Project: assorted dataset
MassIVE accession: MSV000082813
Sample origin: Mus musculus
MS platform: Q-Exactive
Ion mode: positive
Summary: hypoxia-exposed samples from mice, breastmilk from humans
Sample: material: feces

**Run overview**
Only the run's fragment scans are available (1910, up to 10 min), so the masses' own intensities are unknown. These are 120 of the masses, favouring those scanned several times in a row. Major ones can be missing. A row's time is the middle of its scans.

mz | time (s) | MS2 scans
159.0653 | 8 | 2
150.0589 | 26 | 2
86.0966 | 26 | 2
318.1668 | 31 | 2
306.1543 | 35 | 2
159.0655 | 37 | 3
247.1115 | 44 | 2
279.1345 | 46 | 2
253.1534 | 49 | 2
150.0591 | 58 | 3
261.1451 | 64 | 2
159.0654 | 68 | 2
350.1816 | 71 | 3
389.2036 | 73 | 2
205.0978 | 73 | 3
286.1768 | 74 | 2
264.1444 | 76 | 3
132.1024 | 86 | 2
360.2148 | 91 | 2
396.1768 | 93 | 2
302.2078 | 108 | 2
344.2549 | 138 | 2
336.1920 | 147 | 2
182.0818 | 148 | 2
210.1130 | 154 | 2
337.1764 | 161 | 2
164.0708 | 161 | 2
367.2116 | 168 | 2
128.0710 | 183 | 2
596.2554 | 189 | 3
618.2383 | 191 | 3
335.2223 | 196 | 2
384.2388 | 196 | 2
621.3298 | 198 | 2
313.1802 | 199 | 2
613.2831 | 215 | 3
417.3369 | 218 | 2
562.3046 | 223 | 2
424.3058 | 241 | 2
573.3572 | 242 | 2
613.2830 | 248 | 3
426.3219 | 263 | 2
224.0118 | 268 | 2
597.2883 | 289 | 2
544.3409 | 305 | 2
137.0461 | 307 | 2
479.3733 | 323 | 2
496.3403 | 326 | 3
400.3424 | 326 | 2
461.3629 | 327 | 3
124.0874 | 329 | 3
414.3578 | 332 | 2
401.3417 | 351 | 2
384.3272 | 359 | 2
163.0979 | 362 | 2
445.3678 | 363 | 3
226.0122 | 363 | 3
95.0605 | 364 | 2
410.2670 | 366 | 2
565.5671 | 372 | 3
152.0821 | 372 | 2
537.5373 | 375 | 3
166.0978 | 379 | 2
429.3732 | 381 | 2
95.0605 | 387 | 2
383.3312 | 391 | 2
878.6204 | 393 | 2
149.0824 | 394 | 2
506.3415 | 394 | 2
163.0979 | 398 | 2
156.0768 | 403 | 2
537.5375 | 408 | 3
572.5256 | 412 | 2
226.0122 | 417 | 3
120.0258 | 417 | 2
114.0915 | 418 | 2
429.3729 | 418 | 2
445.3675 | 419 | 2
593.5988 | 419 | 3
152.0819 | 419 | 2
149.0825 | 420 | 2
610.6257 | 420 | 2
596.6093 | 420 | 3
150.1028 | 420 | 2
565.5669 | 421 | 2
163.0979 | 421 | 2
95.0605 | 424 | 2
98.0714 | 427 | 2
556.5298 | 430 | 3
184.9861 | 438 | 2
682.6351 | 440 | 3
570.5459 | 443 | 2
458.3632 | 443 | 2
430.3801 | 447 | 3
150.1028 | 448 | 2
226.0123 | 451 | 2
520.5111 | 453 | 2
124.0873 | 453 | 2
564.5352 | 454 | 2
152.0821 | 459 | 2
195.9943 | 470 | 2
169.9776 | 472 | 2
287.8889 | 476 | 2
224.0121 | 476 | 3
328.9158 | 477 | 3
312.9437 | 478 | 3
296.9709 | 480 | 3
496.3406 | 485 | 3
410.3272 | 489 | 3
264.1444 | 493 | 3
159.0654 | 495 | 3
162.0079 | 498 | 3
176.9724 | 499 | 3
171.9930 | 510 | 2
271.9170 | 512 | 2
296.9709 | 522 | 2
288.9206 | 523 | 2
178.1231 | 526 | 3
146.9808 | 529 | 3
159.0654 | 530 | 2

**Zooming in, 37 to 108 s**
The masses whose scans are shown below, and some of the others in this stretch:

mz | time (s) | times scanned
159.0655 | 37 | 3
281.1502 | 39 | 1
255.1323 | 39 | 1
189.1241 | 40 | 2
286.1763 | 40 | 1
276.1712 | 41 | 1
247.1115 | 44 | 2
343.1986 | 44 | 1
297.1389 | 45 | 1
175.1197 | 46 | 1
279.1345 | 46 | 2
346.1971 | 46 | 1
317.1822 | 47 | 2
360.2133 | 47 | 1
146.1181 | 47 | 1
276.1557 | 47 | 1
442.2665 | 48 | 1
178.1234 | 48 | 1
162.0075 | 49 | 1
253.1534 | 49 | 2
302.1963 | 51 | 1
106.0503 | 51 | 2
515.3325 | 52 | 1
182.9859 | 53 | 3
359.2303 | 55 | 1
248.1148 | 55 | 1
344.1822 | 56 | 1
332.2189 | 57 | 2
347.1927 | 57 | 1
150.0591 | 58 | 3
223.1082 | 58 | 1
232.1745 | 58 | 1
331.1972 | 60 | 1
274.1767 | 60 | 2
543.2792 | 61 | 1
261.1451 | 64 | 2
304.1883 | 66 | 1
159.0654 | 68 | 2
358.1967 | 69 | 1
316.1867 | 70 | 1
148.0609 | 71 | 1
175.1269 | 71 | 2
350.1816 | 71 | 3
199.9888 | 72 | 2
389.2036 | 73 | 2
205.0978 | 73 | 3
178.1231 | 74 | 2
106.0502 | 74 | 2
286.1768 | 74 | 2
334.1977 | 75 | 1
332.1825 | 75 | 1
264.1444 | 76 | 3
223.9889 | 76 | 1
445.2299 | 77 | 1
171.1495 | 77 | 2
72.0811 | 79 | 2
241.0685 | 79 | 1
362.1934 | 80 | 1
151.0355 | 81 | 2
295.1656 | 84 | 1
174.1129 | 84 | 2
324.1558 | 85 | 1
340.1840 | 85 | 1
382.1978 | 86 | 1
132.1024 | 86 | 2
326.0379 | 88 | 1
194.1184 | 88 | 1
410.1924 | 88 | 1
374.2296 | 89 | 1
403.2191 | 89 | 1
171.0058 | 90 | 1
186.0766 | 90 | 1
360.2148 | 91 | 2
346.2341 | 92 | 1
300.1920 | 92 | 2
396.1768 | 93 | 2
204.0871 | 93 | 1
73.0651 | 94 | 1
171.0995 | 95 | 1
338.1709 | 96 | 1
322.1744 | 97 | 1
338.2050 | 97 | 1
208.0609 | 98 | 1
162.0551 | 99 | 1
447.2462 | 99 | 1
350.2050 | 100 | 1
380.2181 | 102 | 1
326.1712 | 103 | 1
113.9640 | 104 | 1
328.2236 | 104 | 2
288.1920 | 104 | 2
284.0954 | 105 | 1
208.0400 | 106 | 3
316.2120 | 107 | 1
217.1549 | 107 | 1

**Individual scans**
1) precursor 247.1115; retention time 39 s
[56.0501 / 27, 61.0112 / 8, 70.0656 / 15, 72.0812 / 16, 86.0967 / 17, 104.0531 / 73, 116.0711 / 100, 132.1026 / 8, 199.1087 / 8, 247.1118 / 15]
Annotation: Peaks explained: 116.0711 C5H10NO2+, 104.0531 C4H10NS+, 86.0967 C5H12N+, 56.0501 C3H6N+. [M+H]+ of C10H18N2O3S; probably Methionylproline, CSCCC(N)C(=O)N1CCCC1C(=O)O or a near isomer. Class: Carboxylic acids and derivatives.

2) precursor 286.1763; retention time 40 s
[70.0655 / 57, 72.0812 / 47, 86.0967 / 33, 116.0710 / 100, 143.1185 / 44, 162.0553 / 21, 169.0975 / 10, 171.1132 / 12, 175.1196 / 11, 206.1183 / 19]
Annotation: Fragment formulas: 143.1185 C7H15N2O+, 116.0710 C5H10NO2+, 72.0812 C4H10N+, 70.0655 C4H8N+. Tentatively Ala-Val-Pro, CC(N)C(=O)NC(C(=O)N1CCCC1C(=O)O)C(C)C or a related isomer (C13H23N3O4, [M+H]+). Class: Carboxylic acids and derivatives.
Chance of each structure for C13H23N3O4 [M+H]+: Ala-Val-Pro, CC(N)C(=O)NC(C(=O)N1CCCC1C(=O)O)C(C)C, p=31%; Val-Ala-Pro, CC(NC(=O)C(N)C(C)C)C(=O)N1CCCC1C(=O)O, p=4%; CC(C)CC(N)C(=O)NCC(=O)N1CCCC1C(=O)O, p=4%; none of these, p=61%

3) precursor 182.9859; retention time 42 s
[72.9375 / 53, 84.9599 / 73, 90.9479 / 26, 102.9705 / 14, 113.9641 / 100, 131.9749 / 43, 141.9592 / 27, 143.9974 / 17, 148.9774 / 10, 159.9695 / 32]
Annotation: Reads as inorganic or metal-containing ion.

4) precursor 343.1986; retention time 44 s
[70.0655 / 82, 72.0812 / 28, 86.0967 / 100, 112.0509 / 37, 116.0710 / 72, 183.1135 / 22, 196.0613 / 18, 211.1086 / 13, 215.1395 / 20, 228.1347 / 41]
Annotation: Assigned ions: 116.0710 C5H10NO2+, 86.0967 C5H12N+, 70.0655 C4H8N+. Tentatively Leu-Asn-Pro, CC(C)CC(N)C(=O)NC(CC(N)=O)C(=O)N1CCCC1C(=O)O or a related isomer (C15H26N4O5, [M+H]+).
Chance of each structure for C15H26N4O5 [M+H]+: Leu-Asn-Pro, CC(C)CC(N)C(=O)NC(CC(N)=O)C(=O)N1CCCC1C(=O)O, p=38%; Ile-Asn-Pro, CCC(C)C(N)C(=O)NC(CC(N)=O)C(=O)N1CCCC1C(=O)O, p=7%; none of these, p=55%

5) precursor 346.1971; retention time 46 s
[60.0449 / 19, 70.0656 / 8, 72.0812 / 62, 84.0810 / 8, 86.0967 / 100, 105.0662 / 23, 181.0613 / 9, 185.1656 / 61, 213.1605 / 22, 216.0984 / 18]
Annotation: Peaks explained: 213.1605 C11H21N2O2+, 185.1656 C10H21N2O+, 105.0662 C3H9N2O2+, 86.0967 C5H12N+, 72.0812 C4H10N+, 60.0449 C2H6NO+. Ion C15H28N3O6+, likely [M+H]+ of C15H27N3O6; structure open. Class: Polypeptides.
Chance of each structure for C15H27N3O6 [M+H]+: Val-Leu-Asp, CC(C)CC(NC(=O)C(N)C(C)C)C(=O)NC(CC(=O)O)C(=O)O, p=11%; Val-Ile-Asp, CCC(C)C(NC(=O)C(N)C(C)C)C(=O)NC(CC(=O)O)C(=O)O, p=5%; Leu-Val-Asp, CC(C)CC(N)C(=O)NC(C(=O)NC(CC(=O)O)C(=O)O)C(C)C, p=3%; none of these, p=81%

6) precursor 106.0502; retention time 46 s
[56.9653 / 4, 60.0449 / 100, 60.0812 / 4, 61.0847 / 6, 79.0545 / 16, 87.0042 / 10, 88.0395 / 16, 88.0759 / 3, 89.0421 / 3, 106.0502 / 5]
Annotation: Losses from the precursor: H2O to 88.0395, CH2O2 to 60.0449. Assigned ions: 88.0395 C3H6NO2+, 60.0449 C2H6NO+. Likely SERINE, NC(CO)C(=O)O (C3H7NO3, [M+H]+). Class: Carboxylic acids and derivatives.
Chance of each structure for C3H7NO3 [M+H]+: SERINE, NC(CO)C(=O)O, p=85%; none of these, p=15%

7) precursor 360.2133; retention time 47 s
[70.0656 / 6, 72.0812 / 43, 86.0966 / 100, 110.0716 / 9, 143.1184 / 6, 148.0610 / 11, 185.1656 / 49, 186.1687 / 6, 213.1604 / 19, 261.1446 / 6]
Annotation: Peaks explained: 213.1604 C11H21N2O2+, 185.1656 C10H21N2O+, 148.0610 C5H10NO4+, 110.0716 C5H8N3+, 86.0966 C5H12N+, 72.0812 C4H10N+. Ion C16H30N3O6+, likely [M+H]+ of C16H29N3O6; structure open. Class: Polypeptides.
Chance of each structure for C16H29N3O6 [M+H]+: Val-Ile-Glu, CCC(C)C(NC(=O)C(N)C(C)C)C(=O)NC(CCC(=O)O)C(=O)O, p=6%; Leu-Val-Glu, CC(C)CC(N)C(=O)NC(C(=O)NC(CCC(=O)O)C(=O)O)C(C)C, p=4%; Ile-Val-Glu, CCC(C)C(N)C(=O)NC(C(=O)NC(CCC(=O)O)C(=O)O)C(C)C, p=4%; none of these, p=86%

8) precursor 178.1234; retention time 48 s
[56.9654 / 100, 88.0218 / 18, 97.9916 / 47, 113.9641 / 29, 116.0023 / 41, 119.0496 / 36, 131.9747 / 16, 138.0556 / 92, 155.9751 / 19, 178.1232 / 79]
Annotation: Losses from the precursor: C3H9N to 119.0496. Tentative composition C11H16NO+. The call may need more than this one scan. Much of the strong signal is not assigned to this ion.

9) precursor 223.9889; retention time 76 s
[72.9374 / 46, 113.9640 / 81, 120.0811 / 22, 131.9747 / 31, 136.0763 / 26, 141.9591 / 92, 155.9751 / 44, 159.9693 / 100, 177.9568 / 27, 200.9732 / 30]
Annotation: Reads as inorganic or metal-containing ion.

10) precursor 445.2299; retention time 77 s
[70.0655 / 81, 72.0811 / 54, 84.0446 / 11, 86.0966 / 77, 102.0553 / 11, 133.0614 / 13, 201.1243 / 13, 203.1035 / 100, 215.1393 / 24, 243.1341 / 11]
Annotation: Peaks explained: 203.1035 C8H15N2O4+, 70.0655 C4H8N+. Ion C19H33N4O8+, likely [M+H]+ of C19H32N4O8; structure open.

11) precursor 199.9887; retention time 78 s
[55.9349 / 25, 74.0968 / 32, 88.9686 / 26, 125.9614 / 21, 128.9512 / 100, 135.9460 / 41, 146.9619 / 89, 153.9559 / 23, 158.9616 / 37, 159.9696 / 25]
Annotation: Reads as inorganic or metal-containing ion.

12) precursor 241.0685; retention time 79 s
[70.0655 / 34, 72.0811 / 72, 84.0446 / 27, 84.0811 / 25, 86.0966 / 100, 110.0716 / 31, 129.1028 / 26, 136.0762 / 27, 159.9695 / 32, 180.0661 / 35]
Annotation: Fragments with one fitting formula: 136.0762 C8H10NO+, 110.0716 C5H8N3+, 84.0446 C4H6NO+, 70.0655 C4H8N+.

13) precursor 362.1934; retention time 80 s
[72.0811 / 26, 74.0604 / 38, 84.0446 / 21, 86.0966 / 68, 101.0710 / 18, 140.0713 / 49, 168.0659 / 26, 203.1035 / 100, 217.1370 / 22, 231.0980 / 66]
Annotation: Assigned product ions: 231.0980 C9H15N2O5+, 203.1035 C8H15N2O4+, 140.0713 C7H10NO2+, 86.0966 C5H12N+, 74.0604 C3H8NO+, 72.0811 C4H10N+. Ion C15H28N3O7+, likely [M+H]+ of C15H27N3O7; structure open. Class: Polypeptides.
Chance of each structure for C15H27N3O7 [M+H]+: Thr-Glu-Leu, CC(C)CC(NC(=O)C(CCC(=O)O)NC(=O)C(N)C(C)O)C(=O)O, p=25%; Thr-Glu-Ile, CCC(C)C(NC(=O)C(CCC(=O)O)NC(=O)C(N)C(C)O)C(=O)O, p=9%; none of these, p=66%

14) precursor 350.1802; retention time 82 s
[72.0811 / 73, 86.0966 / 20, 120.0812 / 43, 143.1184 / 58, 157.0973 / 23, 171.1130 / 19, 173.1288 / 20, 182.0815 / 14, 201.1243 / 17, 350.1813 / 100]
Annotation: Tentative composition C15H28NO8+. This scan alone may not settle the call.

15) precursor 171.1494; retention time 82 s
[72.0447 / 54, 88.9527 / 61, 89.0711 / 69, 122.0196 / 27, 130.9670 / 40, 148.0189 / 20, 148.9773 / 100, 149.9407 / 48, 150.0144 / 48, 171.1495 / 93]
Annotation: Fragment formulas: 89.0711 C3H9N2O+, 72.0447 C3H6NO+. Composition C9H19N2O+; not identified further. Much of the strong signal is not assigned to this ion.

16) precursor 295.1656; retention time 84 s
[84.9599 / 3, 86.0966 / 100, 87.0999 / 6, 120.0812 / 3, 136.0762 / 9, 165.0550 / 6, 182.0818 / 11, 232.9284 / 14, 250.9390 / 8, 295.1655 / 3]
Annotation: [M+H]+ of C15H22N2O4; probably H-Leu-Tyr-OH, CC(C)CC(N)C(=O)NC(Cc1ccc(O)cc1)C(=O)O or a near isomer. Class: Carboxylic acids and derivatives.
Chance of each structure for C15H22N2O4 [M+H]+: H-Leu-Tyr-OH, CC(C)CC(N)C(=O)NC(Cc1ccc(O)cc1)C(=O)O, p=21%; Ile-Tyr, CCC(C)C(N)C(=O)NC(Cc1ccc(O)cc1)C(=O)O, p=14%; none of these, p=65%

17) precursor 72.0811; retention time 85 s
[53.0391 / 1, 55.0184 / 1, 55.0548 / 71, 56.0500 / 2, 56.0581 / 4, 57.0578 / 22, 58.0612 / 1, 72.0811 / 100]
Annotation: Losses from the precursor: NH3 to 55.0548. Tentative composition C4H10N+. Possibly formed in the source.

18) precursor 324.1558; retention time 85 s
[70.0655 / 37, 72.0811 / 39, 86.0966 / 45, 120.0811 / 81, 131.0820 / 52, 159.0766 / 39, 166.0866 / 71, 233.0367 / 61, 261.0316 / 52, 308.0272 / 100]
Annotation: Fragments: 166.0866 C9H12NO2+, 120.0811 C8H10N+. Ion C15H22N3O5+, likely [M+H]+ of C15H21N3O5; structure open.
Chance of each structure for C15H21N3O5 [M+H]+: Thr-Gly-Phe, CC(O)C(N)C(=O)NCC(=O)NC(Cc1ccccc1)C(=O)O, p=11%; Gly-Thr-Phe, CC(O)C(NC(=O)CN)C(=O)NC(Cc1ccccc1)C(=O)O, p=7%; none of these, p=82%

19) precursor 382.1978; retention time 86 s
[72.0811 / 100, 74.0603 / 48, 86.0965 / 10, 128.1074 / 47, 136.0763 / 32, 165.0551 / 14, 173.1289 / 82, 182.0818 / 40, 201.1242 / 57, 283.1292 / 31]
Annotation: Fragments: 201.1242 C9H17N2O3+, 173.1289 C8H17N2O2+, 74.0603 C3H8NO+, 72.0811 C4H10N+. Tentatively Val-Thr-Tyr, CC(C)C(N)C(=O)NC(C(=O)NC(Cc1ccc(O)cc1)C(=O)O)C(C)O or a related isomer (C18H27N3O6, [M+H]+). Class: Polypeptides.

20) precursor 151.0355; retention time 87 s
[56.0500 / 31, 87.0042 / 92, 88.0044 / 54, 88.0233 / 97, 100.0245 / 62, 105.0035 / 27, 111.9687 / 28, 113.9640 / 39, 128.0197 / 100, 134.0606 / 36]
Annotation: Not annotated.

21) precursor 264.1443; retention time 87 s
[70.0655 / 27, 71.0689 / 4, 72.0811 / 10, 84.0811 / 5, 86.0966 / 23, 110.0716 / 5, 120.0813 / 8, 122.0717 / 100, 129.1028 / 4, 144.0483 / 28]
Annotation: Tentative composition C11H22NO6+. The call may need more than this one scan.

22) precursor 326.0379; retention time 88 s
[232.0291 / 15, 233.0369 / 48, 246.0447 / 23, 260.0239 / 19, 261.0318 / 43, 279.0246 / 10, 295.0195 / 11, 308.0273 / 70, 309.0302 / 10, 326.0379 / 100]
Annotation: Losses from the precursor: H2O to 308.0273. Assigned product ions: 308.0273 C11H10N5O2S2+, 246.0447 C10H8N5OS+. Likely Urothion, CSc1c(C(O)CO)sc2nc3nc(N)[nH]c(=O)c3nc12 (C11H11N5O3S2, [M+H]+).
Chance of each structure for C11H11N5O3S2 [M+H]+: Urothion, CSc1c(C(O)CO)sc2nc3nc(N)[nH]c(=O)c3nc12, p=77%; none of these, p=23%

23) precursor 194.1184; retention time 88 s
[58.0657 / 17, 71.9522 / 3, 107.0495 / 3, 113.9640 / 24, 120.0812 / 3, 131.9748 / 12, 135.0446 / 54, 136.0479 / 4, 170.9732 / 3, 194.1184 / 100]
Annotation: Losses from the precursor: C3H9N to 135.0446. Fragments: 135.0446 C8H7O2+, 120.0812 C8H10N+, 107.0495 C7H7O+, 58.0657 C3H8N+. Ion C11H16NO2+, likely [M+H]+ of C11H15NO2; structure open.

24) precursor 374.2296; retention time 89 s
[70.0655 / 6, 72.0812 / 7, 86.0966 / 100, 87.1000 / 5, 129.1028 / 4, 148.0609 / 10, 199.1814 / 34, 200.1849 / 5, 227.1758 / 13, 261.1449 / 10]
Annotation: Fragments: 261.1449 C11H21N2O5+, 227.1758 C12H23N2O2+, 199.1814 C11H23N2O+, 148.0609 C5H10NO4+, 86.0966 C5H12N+, 72.0812 C4H10N+. Tentatively Ile-Ile-Glu, CCC(C)C(N)C(=O)NC(C(=O)NC(CCC(=O)O)C(=O)O)C(C)CC or a related isomer (C17H31N3O6, [M+H]+).
Chance of each structure for C17H31N3O6 [M+H]+: Ile-Ile-Glu, CCC(C)C(N)C(=O)NC(C(=O)NC(CCC(=O)O)C(=O)O)C(C)CC, p=16%; Leu-Leu-Glu, CC(C)CC(N)C(=O)NC(CC(C)C)C(=O)NC(CCC(=O)O)C(=O)O, p=10%; Ile-Leu-Glu, CCC(C)C(N)C(=O)NC(CC(C)C)C(=O)NC(CCC(=O)O)C(=O)O, p=7%; Leu-Ile-Glu, CCC(C)C(NC(=O)C(N)CC(C)C)C(=O)NC(CCC(=O)O)C(=O)O, p=5%; none of these, p=62%

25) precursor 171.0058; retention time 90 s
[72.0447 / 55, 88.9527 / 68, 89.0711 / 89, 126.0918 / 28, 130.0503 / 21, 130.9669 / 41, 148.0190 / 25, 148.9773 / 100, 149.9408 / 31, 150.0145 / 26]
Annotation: Reads as inorganic or metal-containing ion. This scan alone may not settle the call.

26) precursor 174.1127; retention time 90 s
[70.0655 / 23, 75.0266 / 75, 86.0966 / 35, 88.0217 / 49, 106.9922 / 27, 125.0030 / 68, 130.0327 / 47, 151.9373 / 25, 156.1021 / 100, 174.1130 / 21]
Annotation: Losses from the precursor: H2O to 156.1021. Tentative composition C8H16NO3+. Much of the strong signal is not assigned to this ion.

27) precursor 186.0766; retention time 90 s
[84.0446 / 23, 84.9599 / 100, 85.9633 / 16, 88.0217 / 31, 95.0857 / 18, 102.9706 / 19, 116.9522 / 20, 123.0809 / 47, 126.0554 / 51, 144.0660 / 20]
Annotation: Losses from the precursor: C2H2O to 144.0660, C2H4O2 to 126.0554. Composition C8H12NO4+; not identified further. Another ion of the same compound would help confirm this. Much of the strong signal is not assigned to this ion.

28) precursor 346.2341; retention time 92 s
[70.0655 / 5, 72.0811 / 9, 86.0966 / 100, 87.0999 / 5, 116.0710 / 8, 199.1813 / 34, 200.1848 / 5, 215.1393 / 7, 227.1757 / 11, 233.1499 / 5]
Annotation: Fragment formulas: 227.1757 C12H23N2O2+, 199.1813 C11H23N2O+, 86.0966 C5H12N+, 72.0811 C4H10N+. Tentatively Leu-Leu-Thr, CC(C)CC(N)C(=O)NC(CC(C)C)C(=O)NC(C(=O)O)C(C)O or a related isomer (C16H31N3O5, [M+H]+). Class: Polypeptides.

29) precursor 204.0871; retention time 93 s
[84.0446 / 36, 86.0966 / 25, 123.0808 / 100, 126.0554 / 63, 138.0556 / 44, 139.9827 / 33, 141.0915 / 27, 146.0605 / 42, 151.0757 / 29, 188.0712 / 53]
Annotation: Fragment formulas: 138.0556 C7H8NO2+, 126.0554 C6H8NO2+, 86.0966 C5H12N+, 84.0446 C4H6NO+. Composition C8H14NO5+; not identified further.

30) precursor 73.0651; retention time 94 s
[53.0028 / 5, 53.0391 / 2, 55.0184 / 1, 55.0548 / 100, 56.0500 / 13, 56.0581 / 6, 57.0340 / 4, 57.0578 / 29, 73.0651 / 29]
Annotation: Losses from the precursor: H2O to 55.0548. Assigned ions: 57.0340 C3H5O+, 55.0548 C4H7+. Ion C4H9O+, likely [M+H]+ of C4H8O; structure open.
Chance of each structure for C4H8O [M+H]+: Tetrahydrofuran, C1CCOC1, p=34%; Butanone, CCC(C)=O, p=8%; 2-methylpropanal, CC(C)C=O, p=6%; Cyclobutanol, OC1CCC1, p=3%; none of these, p=49%

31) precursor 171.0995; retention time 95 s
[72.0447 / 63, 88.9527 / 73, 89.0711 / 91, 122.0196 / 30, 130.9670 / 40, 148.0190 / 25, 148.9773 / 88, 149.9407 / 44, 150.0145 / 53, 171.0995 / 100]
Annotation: Not annotated.

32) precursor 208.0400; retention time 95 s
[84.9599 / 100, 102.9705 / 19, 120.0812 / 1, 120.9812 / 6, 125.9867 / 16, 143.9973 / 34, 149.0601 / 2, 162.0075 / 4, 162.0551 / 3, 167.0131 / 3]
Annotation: Reads as calcium adduct ion (CaC7H10N3O2+).

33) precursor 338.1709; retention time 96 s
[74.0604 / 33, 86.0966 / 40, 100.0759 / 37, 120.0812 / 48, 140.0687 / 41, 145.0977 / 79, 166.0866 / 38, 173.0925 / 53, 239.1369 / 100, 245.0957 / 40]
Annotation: Fragments: 173.0925 C7H13N2O3+, 145.0977 C6H13N2O2+, 120.0812 C8H10N+, 86.0966 C5H12N+. Composition C16H24N3O5+; not identified further.

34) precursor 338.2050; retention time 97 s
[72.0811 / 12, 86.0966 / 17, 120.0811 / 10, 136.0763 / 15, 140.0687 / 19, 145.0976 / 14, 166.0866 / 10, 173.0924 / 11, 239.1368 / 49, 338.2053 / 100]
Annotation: Fragment formulas: 239.1368 C10H20N2NaO3+, 145.0976 C6H13N2O2+, 140.0687 C5H11NNaO2+, 136.0763 C8H10NO+, 86.0966 C5H12N+, 72.0811 C4H10N+. Tentative composition C15H29N3NaO4+.
Chance of each structure for C15H29N3O4 [M+Na]+: CC(C)C(N)C(=O)NC(C(=O)NC(C(=O)O)C(C)C)C(C)C, p=39%; none of these, p=61%

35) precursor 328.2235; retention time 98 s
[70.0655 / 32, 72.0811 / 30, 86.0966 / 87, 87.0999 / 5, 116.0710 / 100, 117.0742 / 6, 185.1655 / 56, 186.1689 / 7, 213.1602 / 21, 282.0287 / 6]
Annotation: Peaks explained: 185.1655 C10H21N2O+, 116.0710 C5H10NO2+, 86.0966 C5H12N+, 70.0655 C4H8N+. Ion C16H30N3O4+, likely [M+H]+ of C16H29N3O4; structure open. Class: Carboxylic acids and derivatives.
Chance of each structure for C16H29N3O4 [M+H]+: Ile-Val-Pro, CCC(C)C(N)C(=O)NC(C(=O)N1CCCC1C(=O)O)C(C)C, p=10%; Val-Ile-Pro, CCC(C)C(NC(=O)C(N)C(C)C)C(=O)N1CCCC1C(=O)O, p=8%; Leu-Val-Pro, CC(C)CC(N)C(=O)NC(C(=O)N1CCCC1C(=O)O)C(C)C, p=6%; Val-Leu-Pro, CC(C)CC(NC(=O)C(N)C(C)C)C(=O)N1CCCC1C(=O)O, p=4%; none of these, p=72%

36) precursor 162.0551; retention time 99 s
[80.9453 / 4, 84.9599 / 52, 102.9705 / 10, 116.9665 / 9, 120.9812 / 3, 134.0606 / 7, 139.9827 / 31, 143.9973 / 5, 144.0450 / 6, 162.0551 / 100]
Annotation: Losses from the precursor: H2O to 144.0450, CO to 134.0606. Composition C9H8NO2+; not identified further. Possibly formed in the source.

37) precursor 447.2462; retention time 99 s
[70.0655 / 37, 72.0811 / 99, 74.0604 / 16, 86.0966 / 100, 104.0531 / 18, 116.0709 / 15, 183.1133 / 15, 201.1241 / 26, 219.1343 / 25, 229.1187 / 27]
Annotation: Assigned ions: 86.0966 C5H12N+, 72.0811 C4H10N+. Ion C19H35N4O8+, likely [M+H]+ of C19H34N4O8; structure open.

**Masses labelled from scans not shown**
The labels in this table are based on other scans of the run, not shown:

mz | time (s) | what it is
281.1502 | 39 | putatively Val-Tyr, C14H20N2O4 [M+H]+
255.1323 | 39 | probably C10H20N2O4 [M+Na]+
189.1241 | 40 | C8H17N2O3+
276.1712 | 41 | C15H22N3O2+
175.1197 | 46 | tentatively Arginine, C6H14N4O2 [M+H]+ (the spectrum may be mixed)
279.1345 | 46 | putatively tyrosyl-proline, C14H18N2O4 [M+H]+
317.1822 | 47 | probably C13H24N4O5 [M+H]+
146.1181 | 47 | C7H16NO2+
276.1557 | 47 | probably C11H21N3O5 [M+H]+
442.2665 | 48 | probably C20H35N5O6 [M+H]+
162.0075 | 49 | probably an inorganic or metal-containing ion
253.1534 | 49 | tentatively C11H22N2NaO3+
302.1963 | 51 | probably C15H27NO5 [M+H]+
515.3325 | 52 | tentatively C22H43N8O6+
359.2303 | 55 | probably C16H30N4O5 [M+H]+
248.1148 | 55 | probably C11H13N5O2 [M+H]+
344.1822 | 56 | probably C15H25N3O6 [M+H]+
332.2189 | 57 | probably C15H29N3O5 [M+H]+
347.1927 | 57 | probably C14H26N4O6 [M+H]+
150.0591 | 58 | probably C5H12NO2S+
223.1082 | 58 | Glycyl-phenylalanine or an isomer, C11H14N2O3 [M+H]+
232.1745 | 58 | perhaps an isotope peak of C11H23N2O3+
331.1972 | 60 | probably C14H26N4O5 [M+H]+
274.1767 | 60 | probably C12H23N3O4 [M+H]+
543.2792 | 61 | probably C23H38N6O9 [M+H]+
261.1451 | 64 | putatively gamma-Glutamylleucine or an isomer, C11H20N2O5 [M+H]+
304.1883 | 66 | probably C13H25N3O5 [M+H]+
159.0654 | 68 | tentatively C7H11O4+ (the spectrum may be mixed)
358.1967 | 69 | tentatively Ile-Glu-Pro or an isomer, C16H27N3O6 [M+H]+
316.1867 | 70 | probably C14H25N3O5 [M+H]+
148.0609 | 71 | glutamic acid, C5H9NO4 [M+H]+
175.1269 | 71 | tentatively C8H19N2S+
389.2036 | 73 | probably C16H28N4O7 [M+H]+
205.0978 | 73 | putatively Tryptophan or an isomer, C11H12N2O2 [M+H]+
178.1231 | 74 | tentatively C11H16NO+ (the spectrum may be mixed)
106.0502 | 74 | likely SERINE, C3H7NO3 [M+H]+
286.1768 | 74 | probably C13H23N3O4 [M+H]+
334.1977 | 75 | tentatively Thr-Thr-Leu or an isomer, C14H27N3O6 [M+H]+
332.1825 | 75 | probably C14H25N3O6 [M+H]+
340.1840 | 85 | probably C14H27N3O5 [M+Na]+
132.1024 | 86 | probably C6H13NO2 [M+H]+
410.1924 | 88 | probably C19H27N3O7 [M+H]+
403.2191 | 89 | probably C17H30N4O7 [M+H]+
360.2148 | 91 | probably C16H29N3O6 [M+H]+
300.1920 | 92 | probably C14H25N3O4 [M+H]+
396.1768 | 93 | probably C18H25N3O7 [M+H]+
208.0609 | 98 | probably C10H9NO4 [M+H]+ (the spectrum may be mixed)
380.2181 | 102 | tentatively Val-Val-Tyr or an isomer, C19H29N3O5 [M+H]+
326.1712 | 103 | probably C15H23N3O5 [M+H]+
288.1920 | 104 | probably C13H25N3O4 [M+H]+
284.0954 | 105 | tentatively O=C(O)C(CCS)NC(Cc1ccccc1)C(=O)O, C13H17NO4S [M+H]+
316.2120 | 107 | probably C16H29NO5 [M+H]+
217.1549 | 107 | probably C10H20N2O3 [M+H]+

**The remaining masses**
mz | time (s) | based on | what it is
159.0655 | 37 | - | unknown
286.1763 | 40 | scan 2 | tentatively Ala-Val-Pro or an isomer, C13H23N3O4 [M+H]+
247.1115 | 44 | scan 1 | likely Methionylproline or an isomer, C10H18N2O3S [M+H]+
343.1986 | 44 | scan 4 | tentatively Leu-Asn-Pro or an isomer, C15H26N4O5 [M+H]+
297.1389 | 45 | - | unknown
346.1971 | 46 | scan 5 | probably C15H27N3O6 [M+H]+
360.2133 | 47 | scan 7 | probably C16H29N3O6 [M+H]+
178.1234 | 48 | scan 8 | tentatively C11H16NO+ (the spectrum may be mixed)
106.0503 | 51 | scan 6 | likely SERINE, C3H7NO3 [M+H]+
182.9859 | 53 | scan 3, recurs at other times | probably an inorganic or metal-containing ion (perhaps background, or a peak's tail)
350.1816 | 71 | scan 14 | tentatively C15H28NO8+
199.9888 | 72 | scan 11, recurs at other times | probably an inorganic or metal-containing ion (perhaps background, or a peak's tail)
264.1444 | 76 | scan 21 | tentatively C11H22NO6+
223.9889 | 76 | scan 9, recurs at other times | probably an inorganic or metal-containing ion (perhaps background, or a peak's tail)
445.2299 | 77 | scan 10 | probably C19H32N4O8 [M+H]+
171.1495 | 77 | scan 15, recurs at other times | probably C9H19N2O+ (the spectrum may be mixed) (perhaps background, or a peak's tail)
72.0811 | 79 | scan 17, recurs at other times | tentatively C4H10N+ (perhaps background, or a peak's tail)
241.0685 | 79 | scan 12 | unknown
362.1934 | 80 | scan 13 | probably C15H27N3O7 [M+H]+
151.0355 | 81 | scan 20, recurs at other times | unknown (perhaps background, or a peak's tail)
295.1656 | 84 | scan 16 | likely H-Leu-Tyr-OH or an isomer, C15H22N2O4 [M+H]+
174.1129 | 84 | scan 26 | tentatively C8H16NO3+ (the spectrum may be mixed)
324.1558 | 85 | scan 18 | probably C15H21N3O5 [M+H]+
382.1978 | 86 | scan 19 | tentatively Val-Thr-Tyr or an isomer, C18H27N3O6 [M+H]+
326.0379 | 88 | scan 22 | likely Urothion, C11H11N5O3S2 [M+H]+
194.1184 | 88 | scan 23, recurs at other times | probably C11H15NO2 [M+H]+ (perhaps background, or a peak's tail)
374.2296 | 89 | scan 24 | tentatively Ile-Ile-Glu or an isomer, C17H31N3O6 [M+H]+
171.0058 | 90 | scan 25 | probably an inorganic or metal-containing ion
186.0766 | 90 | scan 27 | probably C8H12NO4+ (the spectrum may be mixed)
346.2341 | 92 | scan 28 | tentatively Leu-Leu-Thr or an isomer, C16H31N3O5 [M+H]+
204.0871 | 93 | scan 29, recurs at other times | probably C8H14NO5+ (perhaps background, or a peak's tail)
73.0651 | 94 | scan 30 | probably C4H8O [M+H]+
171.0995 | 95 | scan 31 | unknown
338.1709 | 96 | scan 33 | C16H24N3O5+
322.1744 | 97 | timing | probably [M+Na]+ of the molecule that gives 300.1920 (C14H25N3O4)
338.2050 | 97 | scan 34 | tentatively C15H29N3NaO4+
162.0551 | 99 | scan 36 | probably C9H8NO2+
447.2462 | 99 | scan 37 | probably C19H34N4O8 [M+H]+
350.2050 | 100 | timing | probably [M+Na]+ of the molecule that gives 328.2236 (C16H29N3O4)
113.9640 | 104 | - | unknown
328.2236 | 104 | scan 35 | probably C16H29N3O4 [M+H]+
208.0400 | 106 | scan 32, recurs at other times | probably a calcium adduct ion (perhaps background, or a peak's tail)

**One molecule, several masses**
- At 92 s, 2 masses probably come from one molecule, C14H25N3O4: 300.1920 [M+H]+ and 322.1744 [M+Na]+.
- At 104 s, 2 masses probably come from one molecule, C16H29N3O4: 328.2236 [M+H]+ and 350.2050 [M+Na]+.